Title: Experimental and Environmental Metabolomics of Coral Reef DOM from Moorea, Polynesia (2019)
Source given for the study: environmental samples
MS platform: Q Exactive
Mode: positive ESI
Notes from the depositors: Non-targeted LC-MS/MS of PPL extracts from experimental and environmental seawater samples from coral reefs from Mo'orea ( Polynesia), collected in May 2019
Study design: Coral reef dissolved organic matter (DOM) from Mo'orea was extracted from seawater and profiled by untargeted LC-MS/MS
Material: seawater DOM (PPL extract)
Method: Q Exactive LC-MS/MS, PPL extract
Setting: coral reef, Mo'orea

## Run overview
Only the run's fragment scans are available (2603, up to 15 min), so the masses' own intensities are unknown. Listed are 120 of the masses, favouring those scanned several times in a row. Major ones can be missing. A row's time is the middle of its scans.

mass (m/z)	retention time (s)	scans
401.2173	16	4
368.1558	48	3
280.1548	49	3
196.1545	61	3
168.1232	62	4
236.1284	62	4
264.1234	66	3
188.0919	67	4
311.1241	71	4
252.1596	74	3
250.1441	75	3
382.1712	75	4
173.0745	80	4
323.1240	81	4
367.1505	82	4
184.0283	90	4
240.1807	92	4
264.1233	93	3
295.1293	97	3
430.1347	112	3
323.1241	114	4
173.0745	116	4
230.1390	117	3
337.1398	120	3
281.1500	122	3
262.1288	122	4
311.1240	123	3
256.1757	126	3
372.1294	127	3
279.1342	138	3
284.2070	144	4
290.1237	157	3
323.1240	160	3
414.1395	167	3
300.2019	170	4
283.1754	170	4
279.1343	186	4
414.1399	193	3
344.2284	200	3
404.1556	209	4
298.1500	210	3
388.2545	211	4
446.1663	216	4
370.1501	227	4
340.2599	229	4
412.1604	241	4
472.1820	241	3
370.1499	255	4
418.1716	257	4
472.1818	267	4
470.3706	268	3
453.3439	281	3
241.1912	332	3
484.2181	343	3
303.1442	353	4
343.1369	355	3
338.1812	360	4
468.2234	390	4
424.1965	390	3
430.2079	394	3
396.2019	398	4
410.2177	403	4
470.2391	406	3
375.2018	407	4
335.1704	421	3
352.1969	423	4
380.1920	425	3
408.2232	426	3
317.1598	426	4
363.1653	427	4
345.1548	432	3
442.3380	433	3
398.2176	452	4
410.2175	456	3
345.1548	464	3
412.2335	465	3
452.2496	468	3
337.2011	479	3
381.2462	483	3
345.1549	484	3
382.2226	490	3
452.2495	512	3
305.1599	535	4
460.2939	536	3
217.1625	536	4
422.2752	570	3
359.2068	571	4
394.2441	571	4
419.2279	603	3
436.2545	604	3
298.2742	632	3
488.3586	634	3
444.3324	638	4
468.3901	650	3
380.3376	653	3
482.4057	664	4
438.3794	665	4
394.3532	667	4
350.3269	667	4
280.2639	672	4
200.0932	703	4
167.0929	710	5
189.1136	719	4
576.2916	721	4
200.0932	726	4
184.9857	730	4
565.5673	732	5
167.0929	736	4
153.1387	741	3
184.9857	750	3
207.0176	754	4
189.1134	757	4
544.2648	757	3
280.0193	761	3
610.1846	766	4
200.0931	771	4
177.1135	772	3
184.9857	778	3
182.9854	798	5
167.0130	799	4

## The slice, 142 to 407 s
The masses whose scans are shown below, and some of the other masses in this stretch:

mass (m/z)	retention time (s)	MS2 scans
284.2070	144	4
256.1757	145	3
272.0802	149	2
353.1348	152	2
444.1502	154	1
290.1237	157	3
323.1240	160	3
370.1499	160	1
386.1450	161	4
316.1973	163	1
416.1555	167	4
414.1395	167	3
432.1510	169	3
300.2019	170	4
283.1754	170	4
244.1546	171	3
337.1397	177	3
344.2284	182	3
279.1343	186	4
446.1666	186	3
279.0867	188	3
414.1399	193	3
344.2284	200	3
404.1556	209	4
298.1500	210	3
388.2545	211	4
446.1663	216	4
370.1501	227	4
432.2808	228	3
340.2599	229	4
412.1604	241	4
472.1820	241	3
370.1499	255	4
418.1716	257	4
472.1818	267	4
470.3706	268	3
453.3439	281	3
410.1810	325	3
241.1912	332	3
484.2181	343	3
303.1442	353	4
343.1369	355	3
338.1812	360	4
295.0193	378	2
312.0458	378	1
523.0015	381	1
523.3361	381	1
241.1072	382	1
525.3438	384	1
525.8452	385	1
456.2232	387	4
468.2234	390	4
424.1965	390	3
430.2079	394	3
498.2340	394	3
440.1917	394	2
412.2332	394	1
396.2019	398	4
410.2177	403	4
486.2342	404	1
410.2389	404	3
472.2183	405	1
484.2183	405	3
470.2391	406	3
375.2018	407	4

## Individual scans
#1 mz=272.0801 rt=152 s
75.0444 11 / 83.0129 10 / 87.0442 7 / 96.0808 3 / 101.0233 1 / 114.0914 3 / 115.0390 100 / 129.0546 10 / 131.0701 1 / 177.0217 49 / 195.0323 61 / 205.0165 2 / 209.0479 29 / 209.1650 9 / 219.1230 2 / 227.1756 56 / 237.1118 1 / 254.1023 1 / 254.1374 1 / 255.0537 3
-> Ion C8H18NO7S+, likely [M+NH4]+ of C8H14O7S; structure open. Estimated probability 0.78.
Peak formulas, by exact mass: 75.0444 = C3H7O2+; 83.0129 = C4H3O2+; 87.0442 = C4H7O2+; 115.0390 = C5H7O3+; 129.0546 = C6H9O3+; 177.0217 = C6H9O4S+; 195.0323 = C6H11O5S+; 209.0479 = C7H13O5S+

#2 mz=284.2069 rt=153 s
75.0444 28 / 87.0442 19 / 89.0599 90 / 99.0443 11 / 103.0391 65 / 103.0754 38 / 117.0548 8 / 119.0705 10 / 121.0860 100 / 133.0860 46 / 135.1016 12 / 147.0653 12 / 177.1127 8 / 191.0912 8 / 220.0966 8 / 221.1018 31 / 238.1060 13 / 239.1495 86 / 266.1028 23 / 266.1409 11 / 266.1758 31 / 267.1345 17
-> Ion C12H30NO6+, likely [M+NH4]+ of C12H26O6; structure open. Estimated probability 0.83.
Peak formulas, by exact mass: 75.0444 = C3H7O2+; 87.0442 = C4H7O2+; 89.0599 = C4H9O2+; 99.0443 = C5H7O2+; 103.0391 = C4H7O3+; 103.0754 = C5H11O2+; 117.0548 = C5H9O3+; 119.0705 = C5H11O3+; 121.0860 = C5H13O3+; 133.0860 = C6H13O3+; 135.1016 = C6H15O3+; 147.0653 = C6H11O4+; 239.1495 = C10H23O6+

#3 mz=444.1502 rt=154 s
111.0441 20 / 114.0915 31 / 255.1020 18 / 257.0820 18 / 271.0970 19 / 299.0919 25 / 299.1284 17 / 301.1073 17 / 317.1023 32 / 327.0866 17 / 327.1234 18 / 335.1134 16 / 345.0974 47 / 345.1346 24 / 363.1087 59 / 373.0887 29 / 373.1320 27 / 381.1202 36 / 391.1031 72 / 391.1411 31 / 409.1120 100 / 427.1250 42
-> The ion is C19H26NO11+. Estimated probability 1.00.
Peak formulas, by exact mass: 111.0441 = C6H7O2+; 255.1020 = C16H15O3+; 271.0970 = C16H15O4+; 299.0919 = C17H15O5+; 299.1284 = C18H19O4+; 301.1073 = C17H17O5+; 317.1023 = C17H17O6+; 327.0866 = C18H15O6+; 335.1134 = C17H19O7+; 345.0974 = C18H17O7+; 363.1087 = C18H19O8+; 391.1031 = C19H19O9+; 427.1250 = C19H23O11+

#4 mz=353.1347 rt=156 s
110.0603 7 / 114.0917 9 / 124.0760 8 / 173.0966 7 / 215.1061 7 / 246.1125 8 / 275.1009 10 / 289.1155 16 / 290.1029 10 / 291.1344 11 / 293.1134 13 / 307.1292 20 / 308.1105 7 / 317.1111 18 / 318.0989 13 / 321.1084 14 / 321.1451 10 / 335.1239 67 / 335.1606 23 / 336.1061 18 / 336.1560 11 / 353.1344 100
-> Ion formula probably C16H21N2O7+. Estimated probability 0.60.
Peak formulas, by exact mass: 110.0603 = C6H8NO+; 114.0917 = C6H12NO+; 124.0760 = C7H10NO+; 173.0966 = C12H13O+; 215.1061 = C14H15O2+; 246.1125 = C14H16NO3+; 275.1009 = C11H17NO7+•; 289.1155 = C12H19NO7+•; 290.1029 = C15H16NO5+; 291.1344 = C15H19N2O4+; 293.1134 = C14H17N2O5+; 307.1292 = C15H19N2O5+; 321.1084 = C15H17N2O6+; 335.1239 = C16H19N2O6+; 353.1344 = C16H21N2O7+ precursor

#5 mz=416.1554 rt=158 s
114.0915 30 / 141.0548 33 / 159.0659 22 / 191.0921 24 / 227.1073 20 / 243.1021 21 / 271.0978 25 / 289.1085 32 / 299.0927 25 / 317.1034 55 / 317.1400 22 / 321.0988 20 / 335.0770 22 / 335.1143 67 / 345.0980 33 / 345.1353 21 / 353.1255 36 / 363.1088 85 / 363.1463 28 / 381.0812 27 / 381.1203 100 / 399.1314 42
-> The ion is C18H26NO10+. Estimated probability 1.00.
Peak formulas, by exact mass: 141.0548 = C7H9O3+; 159.0659 = C7H11O4+; 191.0921 = C8H15O5+; 227.1073 = C15H15O2+; 243.1021 = C15H15O3+; 271.0978 = C16H15O4+; 299.0927 = C17H15O5+; 317.1034 = C17H17O6+; 335.0770 = C16H15O8+; 345.0980 = C18H17O7+; 363.1088 = C18H19O8+

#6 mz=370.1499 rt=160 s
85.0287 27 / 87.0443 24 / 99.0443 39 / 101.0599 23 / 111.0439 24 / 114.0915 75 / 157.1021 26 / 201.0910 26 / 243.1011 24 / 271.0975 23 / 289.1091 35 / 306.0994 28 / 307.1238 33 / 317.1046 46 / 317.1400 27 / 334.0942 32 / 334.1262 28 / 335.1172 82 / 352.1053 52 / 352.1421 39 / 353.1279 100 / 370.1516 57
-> The ion is C17H24NO8+.

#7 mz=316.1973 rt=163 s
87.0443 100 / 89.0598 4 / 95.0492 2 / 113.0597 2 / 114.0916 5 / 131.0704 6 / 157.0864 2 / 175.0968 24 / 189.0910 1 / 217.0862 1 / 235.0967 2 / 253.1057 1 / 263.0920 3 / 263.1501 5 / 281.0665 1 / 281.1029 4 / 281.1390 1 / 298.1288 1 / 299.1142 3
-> Ion formula probably C12H30NO8+. Estimated probability 0.66.
Peak formulas, by exact mass: 87.0443 = C4H7O2+; 131.0704 = C6H11O3+; 263.1501 = C12H23O6+

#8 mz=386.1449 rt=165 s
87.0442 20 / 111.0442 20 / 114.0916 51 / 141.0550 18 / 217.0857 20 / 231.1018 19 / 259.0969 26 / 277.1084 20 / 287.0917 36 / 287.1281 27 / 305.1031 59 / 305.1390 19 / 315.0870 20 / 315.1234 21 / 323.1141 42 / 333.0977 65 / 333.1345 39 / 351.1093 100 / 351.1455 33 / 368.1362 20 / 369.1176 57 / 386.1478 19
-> The ion is C17H24NO9+. Estimated probability 1.00.
Peak formulas, by exact mass: 87.0442 = C4H7O2+; 111.0442 = C6H7O2+; 141.0550 = C7H9O3+; 217.0857 = C13H13O3+; 231.1018 = C14H15O3+; 259.0969 = C15H15O4+; 277.1084 = C15H17O5+; 287.0917 = C16H15O5+; 305.1031 = C16H17O6+; 315.0870 = C17H15O6+; 333.0977 = C17H17O7+; 369.1176 = C17H21O9+; 386.1478 = C17H24NO9+ precursor

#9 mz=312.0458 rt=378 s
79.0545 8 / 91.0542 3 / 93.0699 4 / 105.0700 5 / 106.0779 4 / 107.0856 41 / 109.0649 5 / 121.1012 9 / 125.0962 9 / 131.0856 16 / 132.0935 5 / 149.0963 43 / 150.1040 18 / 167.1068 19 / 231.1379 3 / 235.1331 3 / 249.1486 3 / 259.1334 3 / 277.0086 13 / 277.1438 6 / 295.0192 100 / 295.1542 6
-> Mass differences fit NH3 to 295.0192, H2O + NH3 to 277.0086. Ranked ion formulas (unconfirmed): C13H15NO4PS+, score 0.53; C14H15ClNO3S+, score 0.33. Assuming C13H15NO4PS+: fragment formulas: 295.0192 C13H12O4PS+, 277.0086 C13H10O3PS+, 149.0963 C10H13O+, 131.0856 C10H11+, 121.1012 C9H13+, 109.0649 C7H9O+, 107.0856 C8H11+, 105.0700 C8H9+, 93.0699 C7H9+, 79.0545 C6H7+.

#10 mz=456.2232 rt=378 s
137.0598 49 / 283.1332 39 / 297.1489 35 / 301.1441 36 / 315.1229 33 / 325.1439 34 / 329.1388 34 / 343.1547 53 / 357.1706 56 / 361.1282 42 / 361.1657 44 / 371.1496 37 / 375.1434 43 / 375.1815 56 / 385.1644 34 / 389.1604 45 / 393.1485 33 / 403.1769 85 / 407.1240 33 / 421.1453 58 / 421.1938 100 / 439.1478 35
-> The ion is C22H34NO9+. Estimated probability 1.00.
Peak formulas, by exact mass: 137.0598 = C8H9O2+; 297.1489 = C19H21O3+; 325.1439 = C20H21O4+; 329.1388 = C19H21O5+; 343.1547 = C20H23O5+; 357.1706 = C21H25O5+; 361.1282 = C19H21O7+; 361.1657 = C20H25O6+; 371.1496 = C21H23O6+; 375.1434 = C20H23O7+; 375.1815 = C21H27O6+; 385.1644 = C22H25O6+; 389.1604 = C21H25O7+

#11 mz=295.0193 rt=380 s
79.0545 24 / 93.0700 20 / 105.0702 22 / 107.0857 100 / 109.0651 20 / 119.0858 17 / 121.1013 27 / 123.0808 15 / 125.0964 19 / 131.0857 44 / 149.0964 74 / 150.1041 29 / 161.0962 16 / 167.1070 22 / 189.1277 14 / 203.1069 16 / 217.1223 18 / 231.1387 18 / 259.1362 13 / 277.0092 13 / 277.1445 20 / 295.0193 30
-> Mass differences fit H2O to 277.0092. By mass alone: 93.0700 C7H9+, 79.0545 C6H7+.

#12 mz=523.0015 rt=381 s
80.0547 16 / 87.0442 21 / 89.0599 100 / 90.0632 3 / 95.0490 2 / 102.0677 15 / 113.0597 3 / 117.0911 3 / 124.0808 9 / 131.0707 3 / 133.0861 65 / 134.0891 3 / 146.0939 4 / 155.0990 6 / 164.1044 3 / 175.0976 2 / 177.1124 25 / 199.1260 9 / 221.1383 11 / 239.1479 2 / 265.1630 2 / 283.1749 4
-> By mass alone: 133.0861 C6H13O3+, 89.0599 C4H9O2+, 87.0442 C4H7O2+. Possible markers: 133.0861 (polyethylene glycol unit), 89.0599 (polyethylene glycol unit).

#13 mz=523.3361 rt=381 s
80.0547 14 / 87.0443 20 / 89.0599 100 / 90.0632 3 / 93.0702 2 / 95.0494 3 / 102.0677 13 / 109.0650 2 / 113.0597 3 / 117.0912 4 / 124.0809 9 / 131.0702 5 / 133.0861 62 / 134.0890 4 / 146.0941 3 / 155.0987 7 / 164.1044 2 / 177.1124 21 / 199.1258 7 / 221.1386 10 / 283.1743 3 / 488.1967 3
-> By mass alone: 133.0861 C6H13O3+, 89.0599 C4H9O2+, 87.0443 C4H7O2+. Possible markers: 133.0861 (polyethylene glycol unit), 89.0599 (polyethylene glycol unit).

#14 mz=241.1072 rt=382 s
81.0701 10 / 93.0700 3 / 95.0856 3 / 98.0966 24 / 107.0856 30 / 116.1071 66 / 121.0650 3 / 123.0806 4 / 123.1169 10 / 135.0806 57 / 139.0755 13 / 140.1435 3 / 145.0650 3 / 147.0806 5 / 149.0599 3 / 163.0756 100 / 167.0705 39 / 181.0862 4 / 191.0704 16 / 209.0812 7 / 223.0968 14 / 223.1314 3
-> Ion C12H17O5+, likely [M+H]+ of C12H16O5; structure open. Estimated probability 0.88.
Peak formulas, by exact mass: 81.0701 = C6H9+; 107.0856 = C8H11+; 123.1169 = C9H15+; 135.0806 = C9H11O+; 139.0755 = C8H11O2+; 147.0806 = C10H11O+; 163.0756 = C10H11O2+; 167.0705 = C9H11O3+; 181.0862 = C10H13O3+; 191.0704 = C11H11O3+; 209.0812 = C11H13O4+; 223.0968 = C12H15O4+

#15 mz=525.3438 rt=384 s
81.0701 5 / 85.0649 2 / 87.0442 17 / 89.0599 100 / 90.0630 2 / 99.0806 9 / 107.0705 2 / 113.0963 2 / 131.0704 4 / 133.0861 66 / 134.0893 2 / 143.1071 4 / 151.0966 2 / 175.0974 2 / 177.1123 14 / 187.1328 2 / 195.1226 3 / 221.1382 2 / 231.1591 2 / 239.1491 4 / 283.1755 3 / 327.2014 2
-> By mass alone: 133.0861 C6H13O3+, 99.0806 C6H11O+, 89.0599 C4H9O2+, 87.0442 C4H7O2+, 81.0701 C6H9+. Possible markers: 133.0861 (polyethylene glycol unit), 89.0599 (polyethylene glycol unit). Ranked ion formulas (unconfirmed): C29H49O8+, score 0.32.

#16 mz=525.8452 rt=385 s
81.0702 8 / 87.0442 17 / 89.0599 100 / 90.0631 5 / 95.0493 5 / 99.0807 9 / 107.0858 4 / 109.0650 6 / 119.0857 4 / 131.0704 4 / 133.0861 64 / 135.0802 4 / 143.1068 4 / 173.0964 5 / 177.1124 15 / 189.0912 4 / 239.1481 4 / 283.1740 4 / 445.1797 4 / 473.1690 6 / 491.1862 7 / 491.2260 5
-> By mass alone: 133.0861 C6H13O3+, 109.0650 C7H9O+, 99.0807 C6H11O+, 89.0599 C4H9O2+, 87.0442 C4H7O2+, 81.0702 C6H9+. Possible markers: 133.0861 (polyethylene glycol unit), 89.0599 (polyethylene glycol unit).

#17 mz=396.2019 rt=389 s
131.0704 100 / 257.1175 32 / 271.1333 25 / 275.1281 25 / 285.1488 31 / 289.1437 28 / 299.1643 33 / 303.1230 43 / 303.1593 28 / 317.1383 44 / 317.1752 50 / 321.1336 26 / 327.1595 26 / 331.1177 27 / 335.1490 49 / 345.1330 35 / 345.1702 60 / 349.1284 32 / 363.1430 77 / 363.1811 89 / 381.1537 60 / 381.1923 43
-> Ion C20H30NO7+, likely [M+NH4]+ of C20H26O7; structure open. Estimated probability 0.86.
Peak formulas, by exact mass: 131.0704 = C6H11O3+; 271.1333 = C17H19O3+; 275.1281 = C16H19O4+; 285.1488 = C18H21O3+; 289.1437 = C17H21O4+; 299.1643 = C19H23O3+; 303.1230 = C17H19O5+; 303.1593 = C18H23O4+; 317.1383 = C18H21O5+; 317.1752 = C19H25O4+; 321.1336 = C17H21O6+; 335.1490 = C18H23O6+

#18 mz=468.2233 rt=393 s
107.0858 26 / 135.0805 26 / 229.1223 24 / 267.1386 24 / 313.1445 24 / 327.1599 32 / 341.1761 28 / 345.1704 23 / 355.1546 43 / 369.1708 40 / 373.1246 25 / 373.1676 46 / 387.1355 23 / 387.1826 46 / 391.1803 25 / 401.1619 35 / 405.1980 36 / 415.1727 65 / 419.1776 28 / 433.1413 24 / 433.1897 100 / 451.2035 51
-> Ion C23H34NO9+, likely [M+NH4]+ of C23H30O9; structure open. Estimated probability 0.94.
Peak formulas, by exact mass: 107.0858 = C8H11+; 135.0805 = C9H11O+; 229.1223 = C15H17O2+; 327.1599 = C20H23O4+; 341.1761 = C21H25O4+; 345.1704 = C20H25O5+; 355.1546 = C21H23O5+; 369.1708 = C22H25O5+

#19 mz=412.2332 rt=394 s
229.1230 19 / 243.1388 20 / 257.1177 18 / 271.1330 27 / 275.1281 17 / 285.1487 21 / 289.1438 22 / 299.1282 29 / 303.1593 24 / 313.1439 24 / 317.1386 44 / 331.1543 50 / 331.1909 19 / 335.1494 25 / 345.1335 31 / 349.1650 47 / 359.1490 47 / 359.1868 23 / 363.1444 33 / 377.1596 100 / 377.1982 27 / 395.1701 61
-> Ion C21H34NO7+, likely [M+NH4]+ of C21H30O7; structure open. Much of the strong signal is not assigned to this ion.

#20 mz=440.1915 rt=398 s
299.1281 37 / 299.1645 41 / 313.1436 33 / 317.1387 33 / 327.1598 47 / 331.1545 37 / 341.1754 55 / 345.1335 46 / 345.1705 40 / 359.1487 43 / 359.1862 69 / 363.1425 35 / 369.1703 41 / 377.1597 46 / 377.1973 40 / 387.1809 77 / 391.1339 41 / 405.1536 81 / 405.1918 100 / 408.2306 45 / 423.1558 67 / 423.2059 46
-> Ion C21H30NO9+, likely [M+NH4]+ of C21H26O9; structure open.

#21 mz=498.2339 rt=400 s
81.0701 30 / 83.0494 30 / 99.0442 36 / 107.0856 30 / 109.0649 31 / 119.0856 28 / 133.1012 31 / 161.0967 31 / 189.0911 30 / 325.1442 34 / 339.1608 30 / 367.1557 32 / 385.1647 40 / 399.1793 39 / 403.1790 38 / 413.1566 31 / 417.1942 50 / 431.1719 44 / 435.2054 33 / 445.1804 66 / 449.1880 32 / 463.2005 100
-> Ion C24H36NO10+, likely [M+NH4]+ of C24H32O10; structure open.

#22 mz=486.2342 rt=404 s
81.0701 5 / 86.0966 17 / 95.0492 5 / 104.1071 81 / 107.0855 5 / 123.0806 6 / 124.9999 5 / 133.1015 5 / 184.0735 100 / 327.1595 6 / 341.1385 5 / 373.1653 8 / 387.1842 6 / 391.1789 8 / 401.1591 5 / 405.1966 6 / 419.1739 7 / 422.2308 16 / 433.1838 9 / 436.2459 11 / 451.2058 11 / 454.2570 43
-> By mass alone: 133.1015 C10H13+, 123.0806 C8H11O+, 104.1071 C5H14NO+, 95.0492 C6H7O+, 86.0966 C5H12N+. Possible markers: 104.1071 (choline).

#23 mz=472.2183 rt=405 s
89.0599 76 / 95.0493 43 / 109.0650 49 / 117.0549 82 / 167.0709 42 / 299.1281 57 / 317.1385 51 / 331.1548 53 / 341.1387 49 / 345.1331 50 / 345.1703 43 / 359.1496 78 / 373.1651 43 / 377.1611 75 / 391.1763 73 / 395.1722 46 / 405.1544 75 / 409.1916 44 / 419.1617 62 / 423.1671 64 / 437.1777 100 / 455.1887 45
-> Ion C22H34NO10+, likely [M+NH4]+ of C22H30O10; structure open. Estimated probability 0.95.
Peak formulas, by exact mass: 89.0599 = C4H9O2+; 95.0493 = C6H7O+; 109.0650 = C7H9O+; 117.0549 = C5H9O3+; 167.0709 = C9H11O3+; 331.1548 = C19H23O5+; 341.1387 = C20H21O5+; 345.1331 = C19H21O6+; 345.1703 = C20H25O5+; 359.1496 = C20H23O6+; 373.1651 = C21H25O6+; 377.1611 = C20H25O7+; 391.1763 = C21H27O7+; 405.1544 = C21H25O8+

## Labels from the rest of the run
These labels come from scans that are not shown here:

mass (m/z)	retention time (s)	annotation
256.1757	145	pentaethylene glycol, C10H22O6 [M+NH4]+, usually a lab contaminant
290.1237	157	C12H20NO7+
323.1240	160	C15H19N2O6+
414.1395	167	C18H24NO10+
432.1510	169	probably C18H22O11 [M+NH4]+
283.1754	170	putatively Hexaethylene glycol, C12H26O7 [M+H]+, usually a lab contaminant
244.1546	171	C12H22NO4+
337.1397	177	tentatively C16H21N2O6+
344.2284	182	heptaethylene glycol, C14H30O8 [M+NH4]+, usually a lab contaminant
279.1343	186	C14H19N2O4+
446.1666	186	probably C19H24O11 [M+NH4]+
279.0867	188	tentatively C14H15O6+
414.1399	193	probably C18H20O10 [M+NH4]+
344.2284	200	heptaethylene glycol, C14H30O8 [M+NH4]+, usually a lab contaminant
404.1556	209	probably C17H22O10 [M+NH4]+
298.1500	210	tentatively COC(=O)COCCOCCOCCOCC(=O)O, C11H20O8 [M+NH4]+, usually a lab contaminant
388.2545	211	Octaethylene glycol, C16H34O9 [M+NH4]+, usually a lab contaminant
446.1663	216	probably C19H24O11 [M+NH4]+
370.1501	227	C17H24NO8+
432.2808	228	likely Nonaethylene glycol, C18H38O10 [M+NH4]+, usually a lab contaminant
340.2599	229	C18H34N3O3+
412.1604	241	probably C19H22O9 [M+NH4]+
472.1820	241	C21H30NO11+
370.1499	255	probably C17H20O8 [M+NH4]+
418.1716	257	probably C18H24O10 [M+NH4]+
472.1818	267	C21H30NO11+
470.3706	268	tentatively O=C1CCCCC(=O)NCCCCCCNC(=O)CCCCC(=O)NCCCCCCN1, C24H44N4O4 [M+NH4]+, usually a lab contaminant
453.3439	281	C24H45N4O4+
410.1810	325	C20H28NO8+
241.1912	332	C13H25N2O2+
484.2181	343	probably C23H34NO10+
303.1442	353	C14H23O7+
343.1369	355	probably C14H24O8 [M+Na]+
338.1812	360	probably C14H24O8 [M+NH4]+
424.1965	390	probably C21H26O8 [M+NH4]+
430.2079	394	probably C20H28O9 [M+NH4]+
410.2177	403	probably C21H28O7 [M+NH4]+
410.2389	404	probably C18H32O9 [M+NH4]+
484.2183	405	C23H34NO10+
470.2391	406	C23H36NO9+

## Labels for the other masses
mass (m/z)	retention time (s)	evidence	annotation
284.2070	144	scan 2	probably C12H26O6 [M+NH4]+
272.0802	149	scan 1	probably C8H14O7S [M+NH4]+
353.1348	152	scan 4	tentatively C16H21N2O7+
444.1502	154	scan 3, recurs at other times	C19H26NO11+ (perhaps background, or a peak's tail)
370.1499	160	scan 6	probably C17H24NO8+
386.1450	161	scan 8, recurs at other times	C17H24NO9+ (perhaps background, or a peak's tail)
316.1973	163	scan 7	tentatively C12H30NO8+
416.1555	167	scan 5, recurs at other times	C18H26NO10+ (perhaps background, or a peak's tail)
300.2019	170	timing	probably [M+NH4]+ of the molecule that gives 283.1754 (putatively Hexaethylene glycol), usually a lab contaminant
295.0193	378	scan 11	unassigned
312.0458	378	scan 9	unassigned
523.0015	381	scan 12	unassigned
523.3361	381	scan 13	unassigned
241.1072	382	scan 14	probably C12H16O5 [M+H]+
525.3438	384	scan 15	unassigned
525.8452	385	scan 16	unassigned
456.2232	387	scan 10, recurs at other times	C22H34NO9+ (perhaps background, or a peak's tail)
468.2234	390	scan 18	probably C23H30O9 [M+NH4]+
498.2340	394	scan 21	probably C24H32O10 [M+NH4]+
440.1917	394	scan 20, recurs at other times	probably C21H26O9 [M+NH4]+ (perhaps background, or a peak's tail)
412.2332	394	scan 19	probably C21H30O7 [M+NH4]+ (the spectrum may be mixed)
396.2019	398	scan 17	probably C20H26O7 [M+NH4]+
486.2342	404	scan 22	unassigned
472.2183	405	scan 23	probably C22H30O10 [M+NH4]+
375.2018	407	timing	probably [M+H-H2O]+ of the molecule that gives 410.2389 (C18H32O9)

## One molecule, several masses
- At 170 s, 2 masses probably come from one molecule, putatively Hexaethylene glycol (C12H26O7), usually a lab contaminant: 283.1754 [M+H]+ and 300.2019 [M+NH4]+.
- At 404 s, 2 masses probably come from one molecule, C18H32O9: 410.2389 [M+NH4]+ and 375.2018 [M+H-H2O]+.